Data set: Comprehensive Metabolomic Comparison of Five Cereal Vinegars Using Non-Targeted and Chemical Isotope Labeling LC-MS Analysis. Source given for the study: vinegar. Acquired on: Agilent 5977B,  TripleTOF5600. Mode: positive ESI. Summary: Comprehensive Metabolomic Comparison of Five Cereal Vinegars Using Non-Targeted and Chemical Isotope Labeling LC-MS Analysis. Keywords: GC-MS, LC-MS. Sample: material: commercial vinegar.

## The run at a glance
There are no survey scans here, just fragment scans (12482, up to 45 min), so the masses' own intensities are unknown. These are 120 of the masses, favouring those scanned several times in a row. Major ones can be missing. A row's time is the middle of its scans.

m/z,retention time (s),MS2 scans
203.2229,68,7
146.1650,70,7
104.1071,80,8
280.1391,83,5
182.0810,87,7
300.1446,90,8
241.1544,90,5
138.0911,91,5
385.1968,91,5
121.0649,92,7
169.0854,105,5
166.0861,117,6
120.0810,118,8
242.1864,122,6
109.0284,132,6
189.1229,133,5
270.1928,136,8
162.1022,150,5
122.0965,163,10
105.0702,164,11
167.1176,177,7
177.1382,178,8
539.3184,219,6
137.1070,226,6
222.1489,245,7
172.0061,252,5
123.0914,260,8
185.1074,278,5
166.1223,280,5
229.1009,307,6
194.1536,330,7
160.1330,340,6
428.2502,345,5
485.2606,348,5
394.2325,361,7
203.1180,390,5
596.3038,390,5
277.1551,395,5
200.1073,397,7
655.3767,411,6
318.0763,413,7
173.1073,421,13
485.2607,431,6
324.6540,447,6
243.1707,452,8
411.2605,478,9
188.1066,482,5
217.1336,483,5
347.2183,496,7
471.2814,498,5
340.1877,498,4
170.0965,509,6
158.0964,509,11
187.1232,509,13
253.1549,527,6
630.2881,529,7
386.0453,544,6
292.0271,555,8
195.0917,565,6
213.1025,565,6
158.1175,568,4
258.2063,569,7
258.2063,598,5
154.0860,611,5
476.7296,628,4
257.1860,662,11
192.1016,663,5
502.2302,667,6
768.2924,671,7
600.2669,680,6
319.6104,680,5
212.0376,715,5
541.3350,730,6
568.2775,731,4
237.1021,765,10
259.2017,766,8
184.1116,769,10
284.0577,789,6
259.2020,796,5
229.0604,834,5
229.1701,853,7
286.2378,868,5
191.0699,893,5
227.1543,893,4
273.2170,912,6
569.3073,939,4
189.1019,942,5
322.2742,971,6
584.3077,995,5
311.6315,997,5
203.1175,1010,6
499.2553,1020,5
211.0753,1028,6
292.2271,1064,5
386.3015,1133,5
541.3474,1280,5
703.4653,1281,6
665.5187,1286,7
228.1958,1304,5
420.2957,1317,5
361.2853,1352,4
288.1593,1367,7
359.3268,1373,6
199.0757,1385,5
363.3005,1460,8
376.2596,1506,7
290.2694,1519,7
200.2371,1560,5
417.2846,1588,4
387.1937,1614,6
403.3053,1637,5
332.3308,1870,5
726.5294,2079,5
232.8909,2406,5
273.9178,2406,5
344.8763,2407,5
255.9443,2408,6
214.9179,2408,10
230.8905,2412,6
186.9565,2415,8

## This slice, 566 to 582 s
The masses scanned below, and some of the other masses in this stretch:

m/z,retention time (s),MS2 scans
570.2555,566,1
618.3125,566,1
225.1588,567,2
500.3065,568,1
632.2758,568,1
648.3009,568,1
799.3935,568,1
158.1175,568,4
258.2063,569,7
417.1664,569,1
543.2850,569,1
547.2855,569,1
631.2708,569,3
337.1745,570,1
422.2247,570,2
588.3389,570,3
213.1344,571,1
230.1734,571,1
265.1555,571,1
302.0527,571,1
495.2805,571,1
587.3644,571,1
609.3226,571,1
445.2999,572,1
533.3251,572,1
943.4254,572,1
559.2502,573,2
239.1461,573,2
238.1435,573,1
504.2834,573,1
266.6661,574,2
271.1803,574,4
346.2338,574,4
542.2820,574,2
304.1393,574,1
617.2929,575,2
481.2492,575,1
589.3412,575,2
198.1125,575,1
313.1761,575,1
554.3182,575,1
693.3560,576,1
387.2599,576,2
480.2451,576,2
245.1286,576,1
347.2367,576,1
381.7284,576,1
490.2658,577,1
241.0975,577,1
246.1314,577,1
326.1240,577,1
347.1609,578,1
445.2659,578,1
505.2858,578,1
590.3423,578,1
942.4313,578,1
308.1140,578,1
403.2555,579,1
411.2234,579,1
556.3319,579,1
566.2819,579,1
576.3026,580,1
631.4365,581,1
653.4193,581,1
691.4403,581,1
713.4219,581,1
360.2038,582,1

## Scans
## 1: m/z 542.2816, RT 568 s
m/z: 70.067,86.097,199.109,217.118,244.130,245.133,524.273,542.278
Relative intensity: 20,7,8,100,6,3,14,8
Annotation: Ion C24H40N5O9+, likely [M+H]+ of C24H39N5O9; structure open.
Fragment ions: 542.278 = C24H40N5O9+ precursor | 524.273 = C24H38N5O8+ (H2O lost) | 244.130 = C10H18N3O4+ | 217.118 = C9H17N2O4+ | 199.109 = C9H15N2O3+ | 86.097 = C5H12N+

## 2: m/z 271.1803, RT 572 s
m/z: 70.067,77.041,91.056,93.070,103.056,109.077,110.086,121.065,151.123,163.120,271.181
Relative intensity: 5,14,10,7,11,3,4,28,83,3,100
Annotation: Ion formula C17H23N2O+; adduct and structure open.
Fragment ions: 271.181 = C17H23N2O+ precursor | 151.123 = C9H15N2+ | 121.065 = C8H9O+ | 93.070 = C7H9+ | 91.056 = C7H7+

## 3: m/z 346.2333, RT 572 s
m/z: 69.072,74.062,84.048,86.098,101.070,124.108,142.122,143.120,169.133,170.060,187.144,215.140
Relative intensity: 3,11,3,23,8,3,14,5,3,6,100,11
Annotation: [M+H]+ of C16H31N3O5; a weak lead is Thr-Ile-Leu, CCC(C)C(NC(=O)C(N)C(C)O)C(=O)NC(CC(C)C)C(=O)O or something close to it.
Structure candidates for C16H31N3O5 [M+H]+, most likely first: Thr-Ile-Leu, CCC(C)C(NC(=O)C(N)C(C)O)C(=O)NC(CC(C)C)C(=O)O, p=0.07 | Thr-Ile-Ile, CCC(C)C(NC(=O)C(NC(=O)C(N)C(C)O)C(C)CC)C(=O)O, p=0.05 | Thr-Leu-Leu, CC(C)CC(NC(=O)C(CC(C)C)NC(=O)C(N)C(C)O)C(=O)O, p=0.05 | Thr-Leu-Ile, CCC(C)C(NC(=O)C(CC(C)C)NC(=O)C(N)C(C)O)C(=O)O, p=0.04 | something else, p=0.79
Fragment ions: 215.140 = C10H19N2O3+ | 187.144 = C9H19N2O2+ | 170.060 = C11H8NO+ | 142.122 = C8H16NO+ | 101.070 = C4H9N2O+

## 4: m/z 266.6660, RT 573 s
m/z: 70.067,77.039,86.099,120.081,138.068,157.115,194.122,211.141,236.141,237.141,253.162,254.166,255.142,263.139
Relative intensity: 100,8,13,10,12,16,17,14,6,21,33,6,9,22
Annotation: Unassigned.

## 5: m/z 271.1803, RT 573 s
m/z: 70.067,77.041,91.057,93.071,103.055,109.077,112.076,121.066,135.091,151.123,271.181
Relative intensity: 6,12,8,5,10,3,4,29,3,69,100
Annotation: Ion formula C17H23N2O+; adduct and structure open.
Fragment ions: 271.181 = C17H23N2O+ precursor | 151.123 = C9H15N2+ | 135.091 = C8H11N2+ | 121.066 = C8H9O+ | 112.076 = C6H10NO+ | 109.077 = C6H9N2+ | 103.055 = C8H7+ | 93.071 = C7H9+

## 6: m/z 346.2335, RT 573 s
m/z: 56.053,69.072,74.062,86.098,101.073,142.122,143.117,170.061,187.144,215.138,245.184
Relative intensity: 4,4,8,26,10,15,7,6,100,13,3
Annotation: Ion C16H32N3O5+, likely [M+H]+ of C16H31N3O5; structure open. Likely class: Polypeptides. This scan alone may not settle the call.
Structure candidates for C16H31N3O5 [M+H]+, most likely first: Thr-Ile-Ile, CCC(C)C(NC(=O)C(NC(=O)C(N)C(C)O)C(C)CC)C(=O)O, p=0.12 | Thr-Ile-Leu, CCC(C)C(NC(=O)C(N)C(C)O)C(=O)NC(CC(C)C)C(=O)O, p=0.07 | Thr-Leu-Ile, CCC(C)C(NC(=O)C(CC(C)C)NC(=O)C(N)C(C)O)C(=O)O, p=0.05 | something else, p=0.76
Fragment ions: 215.138 = C10H19N2O3+ | 187.144 = C9H19N2O2+ | 170.061 = C11H8NO+ | 142.122 = C8H16NO+

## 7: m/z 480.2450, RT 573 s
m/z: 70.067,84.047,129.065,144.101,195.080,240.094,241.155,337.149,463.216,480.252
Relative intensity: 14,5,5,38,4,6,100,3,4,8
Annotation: Ion C22H34N5O7+, likely [M+H]+ of C22H33N5O7; structure open.
Fragment ions: 480.252 = C22H34N5O7+ precursor | 241.155 = C12H21N2O3+ | 240.094 = C5H14N5O6+ | 144.101 = C7H14NO2+

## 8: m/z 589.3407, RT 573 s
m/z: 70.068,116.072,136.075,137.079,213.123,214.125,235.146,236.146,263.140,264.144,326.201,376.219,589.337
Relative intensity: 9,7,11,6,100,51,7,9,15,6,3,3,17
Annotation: Ion C30H46N5O7+, likely [M+H]+ of C30H45N5O7; structure open. Likely class: Polypeptides. The selected precursor is its M+1 isotope peak.

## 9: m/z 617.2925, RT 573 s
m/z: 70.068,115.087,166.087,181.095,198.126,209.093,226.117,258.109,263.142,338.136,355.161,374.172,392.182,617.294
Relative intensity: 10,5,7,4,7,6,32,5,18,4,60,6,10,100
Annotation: Ion C29H41N6O9+, likely [M+H]+ of C29H40N6O9; structure open. Likely class: Polypeptides.
Structure candidates for C29H40N6O9 [M+H]+, most likely first: NC(=O)CCC(NC(=O)C1CCCN1)C(=O)NC(CCC(=O)O)C(=O)N1CCCC1C(=O)NC(Cc1ccccc1)C(=O)O (in silico), p=0.17 | something else, p=0.83
Fragment ions: 617.294 = C29H41N6O9+ precursor | 392.182 = C19H26N3O6+ | 374.172 = C19H24N3O5+ | 355.161 = C15H23N4O6+ | 338.136 = C15H20N3O6+ | 258.109 = C10H16N3O5+ | 209.093 = C10H13N2O3+ | 166.087 = C9H12NO2+ | 115.087 = C5H11N2O+

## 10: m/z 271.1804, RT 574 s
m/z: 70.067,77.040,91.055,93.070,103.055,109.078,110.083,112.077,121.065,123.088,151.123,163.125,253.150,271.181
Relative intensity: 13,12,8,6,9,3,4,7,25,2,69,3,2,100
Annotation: Ion formula C17H23N2O+; adduct and structure open.
Fragment ions: 271.181 = C17H23N2O+ precursor | 151.123 = C9H15N2+ | 121.065 = C8H9O+ | 103.055 = C8H7+ | 93.070 = C7H9+ | 91.055 = C7H7+

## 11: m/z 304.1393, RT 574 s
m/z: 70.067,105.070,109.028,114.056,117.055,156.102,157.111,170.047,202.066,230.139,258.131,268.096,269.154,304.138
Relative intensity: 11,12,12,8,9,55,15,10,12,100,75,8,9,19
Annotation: Ion C13H22NO7+, likely [M+H]+ of C13H21NO7; structure open. Likely class: Carboxylic acids and derivatives.
Fragment ions: 304.138 = C13H22NO7+ precursor | 230.139 = C11H20NO4+ (C2H2O3 lost) | 156.102 = C8H14NO2+ | 117.055 = C5H9O3+ | 114.056 = C5H8NO2+ | 109.028 = C6H5O2+ | 105.070 = C8H9+

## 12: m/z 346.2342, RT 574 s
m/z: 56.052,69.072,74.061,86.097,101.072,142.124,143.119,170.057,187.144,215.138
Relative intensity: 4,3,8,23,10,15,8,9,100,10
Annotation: [M+H]+ of C16H31N3O5; a weak lead is Thr-Ile-Leu, CCC(C)C(NC(=O)C(N)C(C)O)C(=O)NC(CC(C)C)C(=O)O or something close to it. Likely class: Polypeptides.
Structure candidates for C16H31N3O5 [M+H]+, most likely first: Thr-Ile-Leu, CCC(C)C(NC(=O)C(N)C(C)O)C(=O)NC(CC(C)C)C(=O)O, p=0.07 | Thr-Ile-Ile, CCC(C)C(NC(=O)C(NC(=O)C(N)C(C)O)C(C)CC)C(=O)O, p=0.05 | Thr-Leu-Leu, CC(C)CC(NC(=O)C(CC(C)C)NC(=O)C(N)C(C)O)C(=O)O, p=0.05 | Thr-Leu-Ile, CCC(C)C(NC(=O)C(CC(C)C)NC(=O)C(N)C(C)O)C(=O)O, p=0.04 | something else, p=0.79
Fragment ions: 187.144 = C9H19N2O2+ | 170.057 = C6H8N3O3+ | 143.119 = C7H15N2O+ | 142.124 = C8H16NO+ | 101.072 = C4H9N2O+ | 86.097 = C5H12N+ | 74.061 = C3H8NO+

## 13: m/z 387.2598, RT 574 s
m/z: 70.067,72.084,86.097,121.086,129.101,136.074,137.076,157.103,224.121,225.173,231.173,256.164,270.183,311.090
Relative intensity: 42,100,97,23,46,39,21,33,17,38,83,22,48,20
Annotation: Ion formula C18H35N4O5+; adduct and structure open. This scan alone may not settle the call.

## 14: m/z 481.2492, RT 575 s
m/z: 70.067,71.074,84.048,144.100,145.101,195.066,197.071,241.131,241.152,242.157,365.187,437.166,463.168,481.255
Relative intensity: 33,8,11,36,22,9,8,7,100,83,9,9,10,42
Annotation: Ion C22H34N5O7+, likely [M+H]+ of C22H33N5O7; structure open. The selected precursor is its M+1 isotope peak.

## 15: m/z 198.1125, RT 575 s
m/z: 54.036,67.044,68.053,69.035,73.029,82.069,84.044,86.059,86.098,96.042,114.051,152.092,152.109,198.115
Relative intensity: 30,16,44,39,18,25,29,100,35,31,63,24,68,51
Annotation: Best ion formula, uncertain: C10H16NO3+. This spectrum alone may not be enough to confirm it.

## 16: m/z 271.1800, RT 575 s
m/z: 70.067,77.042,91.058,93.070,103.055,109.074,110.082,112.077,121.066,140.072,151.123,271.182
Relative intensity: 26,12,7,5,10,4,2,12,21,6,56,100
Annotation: Low-mass fragments fit 151.123 C9H15N2+, 121.066 C8H9O+, 103.055 C8H7+, 93.070 C7H9+.

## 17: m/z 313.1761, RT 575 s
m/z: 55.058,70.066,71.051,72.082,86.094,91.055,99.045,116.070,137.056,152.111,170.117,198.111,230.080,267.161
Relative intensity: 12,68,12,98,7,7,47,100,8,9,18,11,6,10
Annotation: Low-mass fragments fit 116.070 C5H10NO2+, 99.045 C5H7O2+, 91.055 C7H7+, 72.082 C4H10N+, 70.066 C4H8N+. Tentative formulas, best first: C15H25N2O5+, score 0.31.

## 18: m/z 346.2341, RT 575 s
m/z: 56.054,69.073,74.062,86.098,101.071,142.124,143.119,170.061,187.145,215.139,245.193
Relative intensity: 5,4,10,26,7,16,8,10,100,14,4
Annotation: [M+H]+ of C16H31N3O5; a weak lead is Thr-Ile-Leu, CCC(C)C(NC(=O)C(N)C(C)O)C(=O)NC(CC(C)C)C(=O)O or something close to it.
Structure candidates for C16H31N3O5 [M+H]+, most likely first: Thr-Ile-Leu, CCC(C)C(NC(=O)C(N)C(C)O)C(=O)NC(CC(C)C)C(=O)O, p=0.07 | Thr-Ile-Ile, CCC(C)C(NC(=O)C(NC(=O)C(N)C(C)O)C(C)CC)C(=O)O, p=0.05 | Thr-Leu-Leu, CC(C)CC(NC(=O)C(CC(C)C)NC(=O)C(N)C(C)O)C(=O)O, p=0.05 | Thr-Leu-Ile, CCC(C)C(NC(=O)C(CC(C)C)NC(=O)C(N)C(C)O)C(=O)O, p=0.04 | something else, p=0.79
Fragment ions: 215.139 = C10H19N2O3+ | 187.145 = C9H19N2O2+ | 170.061 = C11H8NO+ | 143.119 = C7H15N2O+ | 142.124 = C8H16NO+ | 101.071 = C4H9N2O+ | 86.098 = C5H12N+

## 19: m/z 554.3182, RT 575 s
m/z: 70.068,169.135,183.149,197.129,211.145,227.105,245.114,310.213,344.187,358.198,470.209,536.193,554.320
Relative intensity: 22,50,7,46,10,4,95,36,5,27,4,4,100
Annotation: Ion C26H44N5O8+, likely [M+H]+ of C26H43N5O8; structure open. Likely class: Polypeptides.
Fragment ions: 554.320 = C26H44N5O8+ precursor | 358.198 = C16H28N3O6+ | 344.187 = C20H26NO4+ | 310.213 = C16H28N3O3+ | 245.114 = C10H17N2O5+ | 211.145 = C11H19N2O2+ | 197.129 = C10H17N2O2+ | 183.149 = C10H19N2O+ | 169.135 = C9H17N2O+

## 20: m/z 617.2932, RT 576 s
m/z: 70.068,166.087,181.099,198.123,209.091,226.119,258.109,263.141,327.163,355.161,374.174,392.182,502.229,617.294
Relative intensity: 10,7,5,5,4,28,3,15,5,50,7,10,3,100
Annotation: Ion C29H41N6O9+, likely [M+H]+ of C29H40N6O9; structure open. Likely class: Polypeptides.
Structure candidates for C29H40N6O9 [M+H]+, most likely first: NC(=O)CCC(NC(=O)C1CCCN1)C(=O)NC(CCC(=O)O)C(=O)N1CCCC1C(=O)NC(Cc1ccccc1)C(=O)O (in silico), p=0.17 | something else, p=0.83
Fragment ions: 617.294 = C29H41N6O9+ precursor | 502.229 = C24H32N5O7+ | 392.182 = C19H26N3O6+ | 355.161 = C15H23N4O6+ | 263.141 = C14H19N2O3+ | 258.109 = C10H16N3O5+ | 226.119 = C10H16N3O3+ | 198.123 = C9H16N3O2+ | 181.099 = C9H13N2O2+ | 166.087 = C9H12NO2+

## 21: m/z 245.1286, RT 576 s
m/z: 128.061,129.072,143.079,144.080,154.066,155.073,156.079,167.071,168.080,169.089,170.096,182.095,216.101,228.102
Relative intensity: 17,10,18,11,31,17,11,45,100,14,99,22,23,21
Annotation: Ion C14H17N2O2+, likely [M+H]+ of C14H16N2O2; structure open.
Structure candidates for C14H16N2O2 [M+H]+, most likely first: O=C(O)CCC1NCCc2c1[nH]c1ccccc21, p=0.49 | something else, p=0.51
Fragment ions: 228.102 = C14H14NO2+ (NH3 lost) | 170.096 = C12H12N+ (C2H5NO2 lost) | 169.089 = C12H11N+• | 168.080 = C12H10N+ (C2H7NO2 lost) | 155.073 = C11H9N+• | 154.066 = C11H8N+ (C3H9NO2 lost) | 144.080 = C10H10N+

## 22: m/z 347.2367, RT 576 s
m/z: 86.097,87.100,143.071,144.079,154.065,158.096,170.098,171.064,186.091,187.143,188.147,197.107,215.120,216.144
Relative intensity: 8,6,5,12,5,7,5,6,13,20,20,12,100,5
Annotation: Best ion formula, uncertain: C16H32N3O5+. The selected precursor is its M+1 isotope peak.

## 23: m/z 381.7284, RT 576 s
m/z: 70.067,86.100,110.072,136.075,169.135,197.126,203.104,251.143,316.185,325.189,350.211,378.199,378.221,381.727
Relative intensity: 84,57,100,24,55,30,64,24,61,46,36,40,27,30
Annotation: Low-mass fragments fit 169.135 C9H17N2O+.

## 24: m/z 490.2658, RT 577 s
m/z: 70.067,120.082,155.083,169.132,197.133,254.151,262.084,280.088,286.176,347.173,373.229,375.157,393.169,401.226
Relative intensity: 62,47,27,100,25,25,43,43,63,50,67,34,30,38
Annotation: Best ion formula, uncertain: C24H36N5O6+.
Fragment ions: 401.226 = C17H31N5O6+• | 393.169 = C22H23N3O4+• | 375.157 = C19H23N2O6+ | 373.229 = C23H27N5+• | 347.173 = C17H23N4O4+ | 286.176 = C13H24N3O4+ | 254.151 = C12H20N3O3+ | 197.133 = C15H17+ | 155.083 = C7H11N2O2+ | 120.082 = C8H10N+

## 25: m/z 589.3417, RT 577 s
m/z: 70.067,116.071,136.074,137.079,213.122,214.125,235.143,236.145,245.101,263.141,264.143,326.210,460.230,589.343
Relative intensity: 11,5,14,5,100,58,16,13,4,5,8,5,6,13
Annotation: Ion C30H46N5O7+, likely [M+H]+ of C30H45N5O7; structure open. Likely class: Polypeptides. The selected precursor is its M+1 isotope peak.

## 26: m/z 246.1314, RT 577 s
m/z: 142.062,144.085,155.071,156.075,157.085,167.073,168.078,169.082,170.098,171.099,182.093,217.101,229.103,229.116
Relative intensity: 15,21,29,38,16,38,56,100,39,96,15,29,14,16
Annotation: Best ion formula, uncertain: C14H17N2O2+. The selected precursor is its M+1 isotope peak.

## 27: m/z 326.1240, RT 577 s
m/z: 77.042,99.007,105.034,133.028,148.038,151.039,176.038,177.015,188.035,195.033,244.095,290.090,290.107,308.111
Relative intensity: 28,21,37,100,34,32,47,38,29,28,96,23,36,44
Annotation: Not annotated.

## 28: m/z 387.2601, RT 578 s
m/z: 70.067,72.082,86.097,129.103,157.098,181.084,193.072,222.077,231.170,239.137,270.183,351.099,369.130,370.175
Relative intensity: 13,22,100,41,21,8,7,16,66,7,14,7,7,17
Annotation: Ion C18H35N4O5+, likely [M+H]+ of C18H34N4O5; structure open.
Fragment ions: 239.137 = C7H19N4O5+ | 231.170 = C11H23N2O3+ | 193.072 = C8H9N4O2+ | 157.098 = C7H13N2O2+ | 129.103 = C6H13N2O+ | 86.097 = C5H12N+

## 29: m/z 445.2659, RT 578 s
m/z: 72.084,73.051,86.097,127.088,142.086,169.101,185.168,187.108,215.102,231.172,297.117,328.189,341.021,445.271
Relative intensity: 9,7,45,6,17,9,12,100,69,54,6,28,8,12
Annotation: Ion C20H37N4O7+, likely [M+H]+ of C20H36N4O7; structure open.
Fragment ions: 445.271 = C20H37N4O7+ precursor | 231.172 = C11H23N2O3+ | 215.102 = C9H15N2O4+ | 187.108 = C8H15N2O3+ | 169.101 = C13H13+ | 142.086 = C7H12NO2+ | 127.088 = C6H11N2O+ | 86.097 = C5H12N+

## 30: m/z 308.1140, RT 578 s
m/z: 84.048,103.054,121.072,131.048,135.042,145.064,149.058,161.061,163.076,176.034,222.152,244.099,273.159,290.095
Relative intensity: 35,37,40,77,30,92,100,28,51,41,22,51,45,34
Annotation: Neutral losses: CH2O2 + H2O to 244.099. Low-mass fragments fit 103.054 C8H7+.

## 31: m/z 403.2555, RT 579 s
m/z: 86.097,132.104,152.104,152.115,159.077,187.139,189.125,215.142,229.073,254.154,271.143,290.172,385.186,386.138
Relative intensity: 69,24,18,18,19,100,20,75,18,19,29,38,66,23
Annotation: Low-mass fragments fit 86.097 C5H12N+.

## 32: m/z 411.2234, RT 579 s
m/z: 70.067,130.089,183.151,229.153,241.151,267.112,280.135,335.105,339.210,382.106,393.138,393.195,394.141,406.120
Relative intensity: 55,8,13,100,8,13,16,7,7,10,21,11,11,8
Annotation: Best ion formula, uncertain: C19H31N4O6+.

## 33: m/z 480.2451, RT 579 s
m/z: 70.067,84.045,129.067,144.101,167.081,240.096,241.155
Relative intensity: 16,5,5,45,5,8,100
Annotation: Ion formula C22H34N5O7+; adduct and structure open.
Fragment ions: 241.155 = C12H21N2O3+ | 167.081 = C8H11N2O2+ | 144.101 = C7H14NO2+ | 129.067 = C5H9N2O2+ | 84.045 = C4H6NO+

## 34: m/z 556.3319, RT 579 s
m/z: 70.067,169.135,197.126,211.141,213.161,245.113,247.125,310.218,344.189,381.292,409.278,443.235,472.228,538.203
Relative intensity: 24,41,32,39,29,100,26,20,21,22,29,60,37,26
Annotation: Low-mass fragments fit 169.135 C9H17N2O+.

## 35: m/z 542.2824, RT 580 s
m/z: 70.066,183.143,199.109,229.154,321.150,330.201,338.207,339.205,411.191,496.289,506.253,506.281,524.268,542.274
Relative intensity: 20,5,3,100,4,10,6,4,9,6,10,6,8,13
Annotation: Best ion formula, uncertain: C24H40N5O9+.
Structure candidates for C24H39N5O9 [M+H]+, most likely first: CC(C)CC(NC(=O)C1CCCN1C(=O)C(CC(=O)O)NC(=O)C1CCCN1C(=O)C(N)C(C)O)C(=O)O (in silico), p=0.08 | CCC(C)C(NC(=O)C1CCCN1C(=O)C(CC(=O)O)NC(=O)C(NC(=O)C1CCCN1)C(C)O)C(=O)O (in silico), p=0.04 | something else, p=0.88
Fragment ions: 338.207 = C17H28N3O4+ | 70.066 = C4H8N+

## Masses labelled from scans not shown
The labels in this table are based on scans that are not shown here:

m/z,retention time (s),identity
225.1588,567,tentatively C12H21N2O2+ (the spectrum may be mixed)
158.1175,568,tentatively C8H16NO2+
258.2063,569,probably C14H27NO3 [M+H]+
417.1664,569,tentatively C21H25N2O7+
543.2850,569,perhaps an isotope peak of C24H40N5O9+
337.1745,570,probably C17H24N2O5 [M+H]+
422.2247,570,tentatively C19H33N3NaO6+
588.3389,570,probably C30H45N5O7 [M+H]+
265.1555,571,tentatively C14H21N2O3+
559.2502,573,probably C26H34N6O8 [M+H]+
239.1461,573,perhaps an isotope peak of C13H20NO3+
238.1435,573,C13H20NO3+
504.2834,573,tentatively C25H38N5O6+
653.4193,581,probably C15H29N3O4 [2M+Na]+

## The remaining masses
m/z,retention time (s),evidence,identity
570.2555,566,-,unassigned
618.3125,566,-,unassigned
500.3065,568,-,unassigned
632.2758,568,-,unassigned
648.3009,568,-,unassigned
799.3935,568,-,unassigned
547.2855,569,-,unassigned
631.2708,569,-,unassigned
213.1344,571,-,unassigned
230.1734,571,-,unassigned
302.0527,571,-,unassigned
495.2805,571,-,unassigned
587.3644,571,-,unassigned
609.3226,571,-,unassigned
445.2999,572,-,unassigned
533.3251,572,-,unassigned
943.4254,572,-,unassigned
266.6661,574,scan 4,unassigned
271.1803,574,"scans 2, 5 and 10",C17H23N2O+
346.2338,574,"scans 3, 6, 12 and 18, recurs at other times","tentatively Thr-Ile-Leu or an isomer, C16H31N3O5 [M+H]+ (perhaps background, or a peak's tail)"
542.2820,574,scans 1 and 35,probably C24H39N5O9 [M+H]+
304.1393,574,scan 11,probably C13H21NO7 [M+H]+
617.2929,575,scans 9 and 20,probably C29H40N6O9 [M+H]+
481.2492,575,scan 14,perhaps an isotope peak of C22H34N5O7+
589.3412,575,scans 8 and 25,perhaps an isotope peak of C30H46N5O7+
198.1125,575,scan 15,tentatively C10H16NO3+
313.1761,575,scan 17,unassigned
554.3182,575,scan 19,probably C26H43N5O8 [M+H]+
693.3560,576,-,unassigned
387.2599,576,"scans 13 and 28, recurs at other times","probably C18H34N4O5 [M+H]+ (perhaps background, or a peak's tail)"
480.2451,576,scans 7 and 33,probably C22H33N5O7 [M+H]+
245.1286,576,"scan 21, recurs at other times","probably C14H16N2O2 [M+H]+ (perhaps background, or a peak's tail)"
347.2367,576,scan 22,perhaps an isotope peak of C16H32N3O5+
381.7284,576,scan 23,unassigned
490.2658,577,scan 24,tentatively C24H36N5O6+
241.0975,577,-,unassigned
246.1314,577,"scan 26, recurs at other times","perhaps an isotope peak of C14H17N2O2+ (perhaps background, or a peak's tail)"
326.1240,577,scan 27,unassigned
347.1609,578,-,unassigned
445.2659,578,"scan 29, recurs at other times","probably C20H36N4O7 [M+H]+ (perhaps background, or a peak's tail)"
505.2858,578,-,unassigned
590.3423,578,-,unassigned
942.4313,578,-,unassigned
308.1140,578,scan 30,unassigned
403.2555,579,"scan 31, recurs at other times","unassigned (perhaps background, or a peak's tail)"
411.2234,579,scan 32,tentatively C19H31N4O6+
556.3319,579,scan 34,unassigned
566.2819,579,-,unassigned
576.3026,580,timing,probably [M+Na]+ of the molecule that gives 554.3182 (C26H43N5O8)
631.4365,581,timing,probably [2M+H]+ of the molecule that gives 653.4193 (C15H29N3O4)
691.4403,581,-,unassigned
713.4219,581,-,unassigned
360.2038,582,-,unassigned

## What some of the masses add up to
- At 575 s, 2 masses probably come from one molecule, C26H43N5O8: 554.3182 [M+H]+ and 576.3026 [M+Na]+.
- At 581 s, 2 masses probably come from one molecule, C15H29N3O4: 653.4193 [2M+Na]+ and 631.4365 [2M+H]+.